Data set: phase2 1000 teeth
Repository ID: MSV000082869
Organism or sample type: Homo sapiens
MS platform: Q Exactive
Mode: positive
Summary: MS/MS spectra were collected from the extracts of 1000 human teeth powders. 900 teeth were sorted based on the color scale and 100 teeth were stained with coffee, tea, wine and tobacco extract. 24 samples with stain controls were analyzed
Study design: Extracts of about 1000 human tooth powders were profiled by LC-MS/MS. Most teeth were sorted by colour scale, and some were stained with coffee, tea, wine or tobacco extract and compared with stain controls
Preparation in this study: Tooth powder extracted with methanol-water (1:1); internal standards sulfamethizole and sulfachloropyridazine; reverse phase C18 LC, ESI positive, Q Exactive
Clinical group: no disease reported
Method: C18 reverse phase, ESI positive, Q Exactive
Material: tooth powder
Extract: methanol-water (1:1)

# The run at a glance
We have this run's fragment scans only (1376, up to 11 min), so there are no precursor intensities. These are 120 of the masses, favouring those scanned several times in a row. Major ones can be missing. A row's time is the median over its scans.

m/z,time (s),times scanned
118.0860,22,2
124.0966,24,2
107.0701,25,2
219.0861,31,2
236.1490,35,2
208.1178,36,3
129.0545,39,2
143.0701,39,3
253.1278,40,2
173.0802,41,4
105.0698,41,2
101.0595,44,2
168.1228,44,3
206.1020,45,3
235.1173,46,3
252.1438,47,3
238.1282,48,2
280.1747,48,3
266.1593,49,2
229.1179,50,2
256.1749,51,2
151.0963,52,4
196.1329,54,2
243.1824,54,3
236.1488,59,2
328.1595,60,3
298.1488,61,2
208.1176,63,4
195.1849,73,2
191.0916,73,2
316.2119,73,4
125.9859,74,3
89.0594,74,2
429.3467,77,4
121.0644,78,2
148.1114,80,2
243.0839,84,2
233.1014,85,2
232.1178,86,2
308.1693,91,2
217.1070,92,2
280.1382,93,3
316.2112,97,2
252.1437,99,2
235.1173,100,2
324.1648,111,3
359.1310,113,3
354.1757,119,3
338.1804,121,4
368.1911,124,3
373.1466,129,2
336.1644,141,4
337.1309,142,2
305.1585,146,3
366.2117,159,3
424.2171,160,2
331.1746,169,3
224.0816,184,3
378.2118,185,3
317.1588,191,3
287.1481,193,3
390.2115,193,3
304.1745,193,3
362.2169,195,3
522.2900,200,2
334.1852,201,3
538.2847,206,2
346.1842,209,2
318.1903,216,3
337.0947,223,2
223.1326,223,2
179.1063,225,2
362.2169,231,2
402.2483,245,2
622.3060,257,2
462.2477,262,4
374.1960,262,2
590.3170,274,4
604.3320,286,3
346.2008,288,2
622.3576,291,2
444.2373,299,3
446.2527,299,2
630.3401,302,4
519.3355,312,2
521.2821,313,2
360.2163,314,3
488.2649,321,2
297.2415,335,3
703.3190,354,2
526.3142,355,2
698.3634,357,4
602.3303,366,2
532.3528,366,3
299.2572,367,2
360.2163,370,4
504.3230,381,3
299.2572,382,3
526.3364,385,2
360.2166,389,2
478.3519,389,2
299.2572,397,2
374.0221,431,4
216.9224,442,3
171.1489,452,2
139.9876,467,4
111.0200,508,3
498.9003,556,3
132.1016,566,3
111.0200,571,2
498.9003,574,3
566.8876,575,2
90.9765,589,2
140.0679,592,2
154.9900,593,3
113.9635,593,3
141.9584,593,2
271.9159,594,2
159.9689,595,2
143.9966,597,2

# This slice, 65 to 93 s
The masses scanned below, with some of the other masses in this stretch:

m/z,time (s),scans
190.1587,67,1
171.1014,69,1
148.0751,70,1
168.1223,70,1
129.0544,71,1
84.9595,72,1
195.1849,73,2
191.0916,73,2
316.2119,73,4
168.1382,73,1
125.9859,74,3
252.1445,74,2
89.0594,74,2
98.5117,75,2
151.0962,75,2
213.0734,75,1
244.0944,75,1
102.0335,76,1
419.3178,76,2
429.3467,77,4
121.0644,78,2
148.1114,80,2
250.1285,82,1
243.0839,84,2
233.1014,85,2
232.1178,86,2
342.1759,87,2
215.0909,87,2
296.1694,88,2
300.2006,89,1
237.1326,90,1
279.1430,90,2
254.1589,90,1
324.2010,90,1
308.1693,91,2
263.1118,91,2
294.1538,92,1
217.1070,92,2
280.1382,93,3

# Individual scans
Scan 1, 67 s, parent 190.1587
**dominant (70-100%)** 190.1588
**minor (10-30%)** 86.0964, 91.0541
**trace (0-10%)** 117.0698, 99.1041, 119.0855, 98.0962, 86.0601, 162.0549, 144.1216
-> Composition C13H20N+; not identified further. (p = 0.98).
Peaks:
- 86.0964 = C5H12N+
- 91.0541 = C7H7+
- 117.0698 = C9H9+
- 119.0855 = C9H11+
- 190.1588 = C13H20N+ precursor

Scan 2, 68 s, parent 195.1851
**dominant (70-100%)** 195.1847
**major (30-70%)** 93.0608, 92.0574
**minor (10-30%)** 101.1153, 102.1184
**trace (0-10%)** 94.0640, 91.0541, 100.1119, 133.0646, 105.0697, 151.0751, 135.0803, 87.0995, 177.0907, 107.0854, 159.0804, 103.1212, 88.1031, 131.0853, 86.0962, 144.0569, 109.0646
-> Fragments with one fitting formula: 107.0854 C8H11+, 100.1119 C6H14N+.

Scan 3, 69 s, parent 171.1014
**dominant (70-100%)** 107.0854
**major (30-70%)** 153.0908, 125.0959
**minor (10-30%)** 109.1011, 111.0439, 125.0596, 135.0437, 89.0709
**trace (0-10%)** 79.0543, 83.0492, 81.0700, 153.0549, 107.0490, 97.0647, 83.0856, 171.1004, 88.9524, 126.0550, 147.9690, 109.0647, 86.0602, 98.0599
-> Ion C9H15O3+, likely [M+H]+ of C9H14O3; structure open. (p = 0.92).
Peaks:
- 79.0543 = C6H7+
- 81.0700 = C6H9+
- 83.0492 = C5H7O+
- 83.0856 = C6H11+
- 97.0647 = C6H9O+
- 107.0490 = C7H7O+
- 107.0854 = C8H11+
- 109.1011 = C8H13+
- 111.0439 = C6H7O2+
- 125.0596 = C7H9O2+
- 125.0959 = C8H13O+
- 153.0908 = C9H13O2+
- 171.1004 = C9H15O3+ precursor

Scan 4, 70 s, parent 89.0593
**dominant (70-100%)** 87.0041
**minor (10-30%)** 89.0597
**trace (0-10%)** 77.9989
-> Best ion formula, uncertain: C4H9O2+. This scan alone may not settle the call. Much of the strong signal is not assigned to this ion.

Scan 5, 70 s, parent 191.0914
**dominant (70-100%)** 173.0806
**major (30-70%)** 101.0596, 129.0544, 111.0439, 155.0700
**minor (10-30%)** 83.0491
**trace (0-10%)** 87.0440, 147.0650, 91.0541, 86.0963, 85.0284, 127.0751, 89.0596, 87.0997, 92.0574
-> [M+H]+ of C8H14O5; best candidate, uncertain: 6-(2-hydroxyethoxy)-6-oxohexanoic acid, O=C(O)CCCCC(=O)OCCO. (p = 0.52).
Structure candidates for C8H14O5 [M+H]+, most likely first:
- 6-(2-hydroxyethoxy)-6-oxohexanoic acid, O=C(O)CCCCC(=O)OCCO 52%
- 5-(2-hydroxy-1,3-dioxolan-2-yl)pentanoic acid, O=C(O)CCCCC1(O)OCCO1 3%
- none of these 45%
Peaks:
- 83.0491 = C5H7O+
- 87.0440 = C4H7O2+
- 91.0541 = C7H7+
- 101.0596 = C5H9O2+
- 111.0439 = C6H7O2+
- 129.0544 = C6H9O3+
- 147.0650 = C6H11O4+
- 155.0700 = C8H11O3+
- 173.0806 = C8H13O4+

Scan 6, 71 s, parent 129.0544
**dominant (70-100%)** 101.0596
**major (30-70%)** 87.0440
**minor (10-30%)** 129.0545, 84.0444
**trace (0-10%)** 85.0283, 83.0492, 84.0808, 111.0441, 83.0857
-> Composition C6H9O3+; not identified further. (p = 1.00).
Peaks:
- 83.0492 = C5H7O+
- 85.0283 = C4H5O2+
- 87.0440 = C4H7O2+
- 101.0596 = C5H9O2+
- 129.0545 = C6H9O3+ precursor

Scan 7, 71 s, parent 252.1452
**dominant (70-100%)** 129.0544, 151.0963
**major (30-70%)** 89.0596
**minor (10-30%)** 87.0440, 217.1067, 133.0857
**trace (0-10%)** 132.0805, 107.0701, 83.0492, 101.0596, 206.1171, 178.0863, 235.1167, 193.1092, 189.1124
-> Ion C10H22NO6+, likely [M+NH4]+ of C10H18O6; structure open. (p = 1.00).
Structure candidates for C10H18O6 [M+NH4]+, most likely first:
- 2-[2-(2-hydroxyethoxy)ethoxy]ethyl 3-oxobutanoate, CC(=O)CC(=O)OCCOCCOCCO 11%
- CC(=COCCOCCOCCO)C(=O)O 6%
- none of these 83%
Peaks:
- 83.0492 = C5H7O+
- 87.0440 = C4H7O2+
- 89.0596 = C4H9O2+
- 101.0596 = C5H9O2+
- 107.0701 = C4H11O3+
- 129.0544 = C6H9O3+
- 133.0857 = C6H13O3+
- 151.0963 = C6H15O4+
- 217.1067 = C10H17O5+

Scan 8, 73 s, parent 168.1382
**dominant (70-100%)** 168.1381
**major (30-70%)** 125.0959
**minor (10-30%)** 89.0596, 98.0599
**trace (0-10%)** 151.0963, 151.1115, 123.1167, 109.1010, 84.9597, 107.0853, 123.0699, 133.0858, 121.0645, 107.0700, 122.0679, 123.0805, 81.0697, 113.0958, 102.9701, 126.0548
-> Ion C10H18NO+, likely [M+H]+ of C10H17NO; structure open. (p = 0.77).
Peaks:
- 98.0599 = C5H8NO+
- 107.0853 = C8H11+
- 109.1010 = C8H13+
- 123.1167 = C9H15+
- 125.0959 = C8H13O+
- 151.1115 = C10H15O+
- 168.1381 = C10H18NO+ precursor

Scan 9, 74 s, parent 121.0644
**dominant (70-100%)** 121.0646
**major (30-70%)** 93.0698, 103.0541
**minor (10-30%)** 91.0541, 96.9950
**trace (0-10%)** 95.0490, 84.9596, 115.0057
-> Composition C8H9O+; not identified further. (p = 1.00).
Peaks:
- 91.0541 = C7H7+
- 93.0698 = C7H9+
- 95.0490 = C6H7O+
- 103.0541 = C8H7+
- 121.0646 = C8H9O+ precursor

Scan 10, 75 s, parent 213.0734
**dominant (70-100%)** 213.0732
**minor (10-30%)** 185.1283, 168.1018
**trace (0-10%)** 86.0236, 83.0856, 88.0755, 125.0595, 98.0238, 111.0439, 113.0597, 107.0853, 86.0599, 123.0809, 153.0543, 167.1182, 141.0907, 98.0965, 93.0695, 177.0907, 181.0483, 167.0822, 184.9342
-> Elutes with scan 5, and together they fit one molecule, C8H14O5, as [M+H]+ there and [M+Na]+ here. So this ion is probably C8H14NaO5+.

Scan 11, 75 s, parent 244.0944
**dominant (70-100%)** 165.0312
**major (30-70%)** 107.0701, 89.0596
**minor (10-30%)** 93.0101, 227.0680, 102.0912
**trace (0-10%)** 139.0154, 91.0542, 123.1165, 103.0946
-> Neutral losses: NH3 to 227.0680. Fragments with one fitting formula: 107.0701 C4H11O3+, 102.0912 C5H12NO+, 89.0596 C4H9O2+. Ranked ion formulas (unconfirmed): C7H19NO6P+, score 0.36; C9H19KNO4+, score 0.29.

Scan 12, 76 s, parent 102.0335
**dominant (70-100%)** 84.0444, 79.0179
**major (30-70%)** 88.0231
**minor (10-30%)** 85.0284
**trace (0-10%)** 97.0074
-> No annotation.

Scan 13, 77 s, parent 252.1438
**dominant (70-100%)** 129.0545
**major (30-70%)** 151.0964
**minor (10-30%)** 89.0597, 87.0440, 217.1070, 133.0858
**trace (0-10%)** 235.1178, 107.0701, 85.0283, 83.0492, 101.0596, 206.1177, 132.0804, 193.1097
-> Composition C10H22NO6+; not identified further. (p = 1.00).
Peaks:
- 87.0440 = C4H7O2+
- 89.0597 = C4H9O2+
- 107.0701 = C4H11O3+
- 129.0545 = C6H9O3+
- 133.0858 = C6H13O3+
- 151.0964 = C6H15O4+
- 217.1070 = C10H17O5+
- 235.1178 = C10H19O6+

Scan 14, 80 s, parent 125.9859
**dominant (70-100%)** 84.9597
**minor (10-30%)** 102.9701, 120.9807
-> Reads as calcium adduct ion (CaC3H4NO2+). (p = 0.65)

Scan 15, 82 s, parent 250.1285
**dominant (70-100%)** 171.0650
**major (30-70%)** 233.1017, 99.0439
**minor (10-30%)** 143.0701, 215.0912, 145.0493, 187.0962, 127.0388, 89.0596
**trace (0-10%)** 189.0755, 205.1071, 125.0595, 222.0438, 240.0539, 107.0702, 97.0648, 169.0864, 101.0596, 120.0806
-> Ion C10H20NO6+, likely [M+NH4]+ of C10H16O6; structure open. (p = 1.00).
Peaks:
- 89.0596 = C4H9O2+
- 99.0439 = C5H7O2+
- 125.0595 = C7H9O2+
- 127.0388 = C6H7O3+
- 143.0701 = C7H11O3+
- 145.0493 = C6H9O4+
- 171.0650 = C8H11O4+
- 187.0962 = C9H15O4+
- 189.0755 = C8H13O5+
- 205.1071 = C9H17O5+
- 215.0912 = C10H15O5+
- 233.1017 = C10H17O6+

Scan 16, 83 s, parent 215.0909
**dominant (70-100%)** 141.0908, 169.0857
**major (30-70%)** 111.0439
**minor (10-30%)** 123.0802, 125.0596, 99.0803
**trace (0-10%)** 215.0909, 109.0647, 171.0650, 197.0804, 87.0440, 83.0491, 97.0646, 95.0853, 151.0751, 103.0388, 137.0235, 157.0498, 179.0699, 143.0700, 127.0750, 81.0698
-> Comes out with scan 15, and together they fit one molecule, C10H16O6, as [M+NH4]+ there and [M+H-H2O]+ here. The ion is then C10H15O5+.
Peaks:
- 83.0491 = C5H7O+
- 87.0440 = C4H7O2+
- 95.0853 = C7H11+
- 97.0646 = C6H9O+
- 99.0803 = C6H11O+
- 109.0647 = C7H9O+
- 111.0439 = C6H7O2+
- 123.0802 = C8H11O+
- 125.0596 = C7H9O2+
- 141.0908 = C8H13O2+
- 151.0751 = C9H11O2+
- 169.0857 = C9H13O3+
- 171.0650 = C8H11O4+
- 197.0804 = C10H13O4+
- 215.0909 = C10H15O5+ precursor

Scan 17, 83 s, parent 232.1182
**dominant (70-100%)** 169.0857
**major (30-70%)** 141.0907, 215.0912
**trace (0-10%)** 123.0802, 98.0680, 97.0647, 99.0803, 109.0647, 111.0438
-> Ion C10H18NO5+, likely [M+NH4]+ of C10H14O5; structure open. (p = 0.98).
Peaks:
- 97.0647 = C6H9O+
- 123.0802 = C8H11O+
- 141.0907 = C8H13O2+
- 169.0857 = C9H13O3+
- 215.0912 = C10H15O5+

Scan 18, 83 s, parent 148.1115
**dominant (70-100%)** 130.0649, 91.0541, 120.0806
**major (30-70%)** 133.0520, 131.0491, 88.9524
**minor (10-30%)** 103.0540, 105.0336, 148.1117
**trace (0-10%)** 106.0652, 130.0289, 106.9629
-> Composition C10H14N+; not identified further.

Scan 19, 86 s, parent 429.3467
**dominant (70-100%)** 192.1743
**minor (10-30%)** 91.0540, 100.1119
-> Best ion formula, uncertain: C27H45N2O2+. (p = 0.53).
Peaks:
- 91.0540 = C7H7+
- 100.1119 = C6H14N+
- 192.1743 = C13H22N+

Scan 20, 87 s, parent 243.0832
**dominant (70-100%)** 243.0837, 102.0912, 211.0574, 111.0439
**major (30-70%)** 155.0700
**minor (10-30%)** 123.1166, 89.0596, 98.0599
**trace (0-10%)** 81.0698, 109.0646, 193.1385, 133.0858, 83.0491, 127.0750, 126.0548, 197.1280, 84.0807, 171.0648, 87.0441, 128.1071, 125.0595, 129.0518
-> Best ion formula, uncertain: C9H16NaO6+. This ion alone may not settle the call. (p = 0.59).
Peaks:
- 81.0698 = C6H9+
- 83.0491 = C5H7O+
- 89.0596 = C4H9O2+
- 109.0646 = C7H9O+
- 111.0439 = C6H7O2+
- 127.0750 = C7H11O2+
- 133.0858 = C6H13O3+
- 155.0700 = C8H11O3+
- 171.0648 = C8H11O4+
- 211.0574 = C8H12NaO5+
- 243.0837 = C9H16NaO6+ precursor

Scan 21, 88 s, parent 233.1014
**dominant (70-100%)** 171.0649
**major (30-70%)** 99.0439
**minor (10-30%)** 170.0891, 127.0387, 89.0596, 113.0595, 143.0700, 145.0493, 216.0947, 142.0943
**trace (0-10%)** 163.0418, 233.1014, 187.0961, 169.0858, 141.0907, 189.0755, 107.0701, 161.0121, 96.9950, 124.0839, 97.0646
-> Comes out with scan 15, and the two masses fit one molecule, C10H16O6, as [M+NH4]+ there and [M+H]+ here. The ion is then C10H17O6+.
Peaks:
- 89.0596 = C4H9O2+
- 99.0439 = C5H7O2+
- 113.0595 = C6H9O2+
- 127.0387 = C6H7O3+
- 143.0700 = C7H11O3+
- 145.0493 = C6H9O4+
- 169.0858 = C9H13O3+
- 171.0649 = C8H11O4+
- 187.0961 = C9H15O4+
- 233.1014 = C10H17O6+ precursor

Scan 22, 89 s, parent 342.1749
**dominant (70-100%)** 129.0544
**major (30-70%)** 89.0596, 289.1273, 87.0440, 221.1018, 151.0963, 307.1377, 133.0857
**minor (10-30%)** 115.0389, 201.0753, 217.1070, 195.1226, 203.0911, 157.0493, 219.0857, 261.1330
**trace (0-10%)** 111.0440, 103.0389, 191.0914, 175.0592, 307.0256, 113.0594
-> Ion C13H28NO9+, likely [M+NH4]+ of C13H24O9; structure open. This scan alone may not settle the call. (p = 0.87).
Peaks:
- 87.0440 = C4H7O2+
- 89.0596 = C4H9O2+
- 103.0389 = C4H7O3+
- 111.0440 = C6H7O2+
- 113.0594 = C6H9O2+
- 115.0389 = C5H7O3+
- 129.0544 = C6H9O3+
- 133.0857 = C6H13O3+
- 151.0963 = C6H15O4+
- 157.0493 = C7H9O4+
- 175.0592 = C7H11O5+
- 191.0914 = C8H15O5+
- 195.1226 = C8H19O5+
- 217.1070 = C10H17O5+
- 221.1018 = C9H17O6+
- 261.1330 = C12H21O6+
- 289.1273 = C13H21O7+
- 307.1377 = C13H23O8+

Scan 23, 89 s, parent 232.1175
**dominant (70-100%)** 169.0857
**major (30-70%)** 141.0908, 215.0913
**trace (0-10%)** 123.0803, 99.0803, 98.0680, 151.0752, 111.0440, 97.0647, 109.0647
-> Composition C10H18NO5+; not identified further. (p = 1.00).
Peaks:
- 123.0803 = C8H11O+
- 141.0908 = C8H13O2+
- 169.0857 = C9H13O3+
- 215.0913 = C10H15O5+

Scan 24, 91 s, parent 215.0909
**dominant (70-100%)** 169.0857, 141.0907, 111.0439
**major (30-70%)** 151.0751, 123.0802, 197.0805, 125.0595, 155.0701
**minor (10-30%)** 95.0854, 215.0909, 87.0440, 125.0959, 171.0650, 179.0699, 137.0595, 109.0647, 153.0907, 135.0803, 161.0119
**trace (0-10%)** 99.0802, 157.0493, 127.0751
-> Appears at about the same time as scan 15, and the two masses fit one molecule, C10H16O6, as [M+NH4]+ there and [M+H-H2O]+ here. The ion is then C10H15O5+.
Peaks:
- 87.0440 = C4H7O2+
- 95.0854 = C7H11+
- 99.0802 = C6H11O+
- 109.0647 = C7H9O+
- 111.0439 = C6H7O2+
- 123.0802 = C8H11O+
- 125.0595 = C7H9O2+
- 125.0959 = C8H13O+
- 127.0751 = C7H11O2+
- 135.0803 = C9H11O+
- 137.0595 = C8H9O2+
- 141.0907 = C8H13O2+
- 151.0751 = C9H11O2+
- 153.0907 = C9H13O2+
- 155.0701 = C8H11O3+
- 157.0493 = C7H9O4+
- 169.0857 = C9H13O3+
- 171.0650 = C8H11O4+
- 179.0699 = C10H11O3+
- 197.0805 = C10H13O4+
- 215.0909 = C10H15O5+ precursor

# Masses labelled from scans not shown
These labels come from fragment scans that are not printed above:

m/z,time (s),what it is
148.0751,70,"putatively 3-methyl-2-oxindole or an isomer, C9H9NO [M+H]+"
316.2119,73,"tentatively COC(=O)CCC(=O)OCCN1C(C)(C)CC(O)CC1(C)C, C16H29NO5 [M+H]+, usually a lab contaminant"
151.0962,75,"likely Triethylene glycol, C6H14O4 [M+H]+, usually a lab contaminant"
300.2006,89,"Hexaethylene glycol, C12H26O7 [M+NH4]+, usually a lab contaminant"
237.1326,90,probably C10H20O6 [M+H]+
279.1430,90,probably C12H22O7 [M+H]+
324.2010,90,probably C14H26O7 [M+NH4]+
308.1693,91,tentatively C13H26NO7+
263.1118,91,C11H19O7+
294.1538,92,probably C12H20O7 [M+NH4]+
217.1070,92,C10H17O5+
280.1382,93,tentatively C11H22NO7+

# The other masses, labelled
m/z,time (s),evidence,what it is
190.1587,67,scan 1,C13H20N+
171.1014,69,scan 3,probably C9H14O3 [M+H]+
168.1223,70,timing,"probably [M+NH4]+ of the molecule that gives 151.0962 (likely Triethylene glycol), usually a lab contaminant"
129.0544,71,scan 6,C6H9O3+
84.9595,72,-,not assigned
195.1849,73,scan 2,not assigned
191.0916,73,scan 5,"tentatively 6-(2-hydroxyethoxy)-6-oxohexanoic acid, C8H14O5 [M+H]+, usually a lab contaminant"
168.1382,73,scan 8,probably C10H17NO [M+H]+
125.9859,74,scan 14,probably a calcium adduct ion
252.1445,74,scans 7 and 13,probably C10H18O6 [M+NH4]+
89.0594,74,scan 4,tentatively C4H9O2+ (the spectrum may be mixed)
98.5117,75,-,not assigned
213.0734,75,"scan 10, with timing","probably [M+Na]+ of the molecule that gives 191.0916 (tentatively 6-(2-hydroxyethoxy)-6-oxohexanoic acid), usually a lab contaminant"
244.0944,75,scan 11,not assigned
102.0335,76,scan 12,not assigned
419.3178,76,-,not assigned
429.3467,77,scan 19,tentatively C27H45N2O2+
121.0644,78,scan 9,C8H9O+
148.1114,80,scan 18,probably C10H14N+
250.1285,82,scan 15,probably C10H16O6 [M+NH4]+
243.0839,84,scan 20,tentatively C9H16NaO6+
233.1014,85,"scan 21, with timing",probably [M+H]+ of the molecule that gives 250.1285 (C10H16O6)
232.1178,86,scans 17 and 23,probably C10H14O5 [M+NH4]+
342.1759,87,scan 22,probably C13H24O9 [M+NH4]+
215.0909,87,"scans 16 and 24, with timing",probably [M+H-H2O]+ of the molecule that gives 250.1285 (C10H16O6)
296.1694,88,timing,probably [M+NH4]+ of the molecule that gives 279.1430 (C12H22O7)
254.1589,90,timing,probably [M+NH4]+ of the molecule that gives 237.1326 (C10H20O6)

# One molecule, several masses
- At 73 s, 2 masses probably come from one molecule, tentatively 6-(2-hydroxyethoxy)-6-oxohexanoic acid (C8H14O5), usually a lab contaminant: 191.0916 [M+H]+ and 213.0734 [M+Na]+.
- At 75 s, 2 masses probably come from one molecule, likely Triethylene glycol (C6H14O4), usually a lab contaminant: 151.0962 [M+H]+ and 168.1223 [M+NH4]+.
- At 82 s, 3 masses probably come from one molecule, C10H16O6: 250.1285 [M+NH4]+, 233.1014 [M+H]+ and 215.0909 [M+H-H2O]+.
- At 90 s, 2 masses probably come from one molecule, C10H20O6: 237.1326 [M+H]+ and 254.1589 [M+NH4]+.
- At 90 s, 2 masses probably come from one molecule, C12H22O7: 279.1430 [M+H]+ and 296.1694 [M+NH4]+.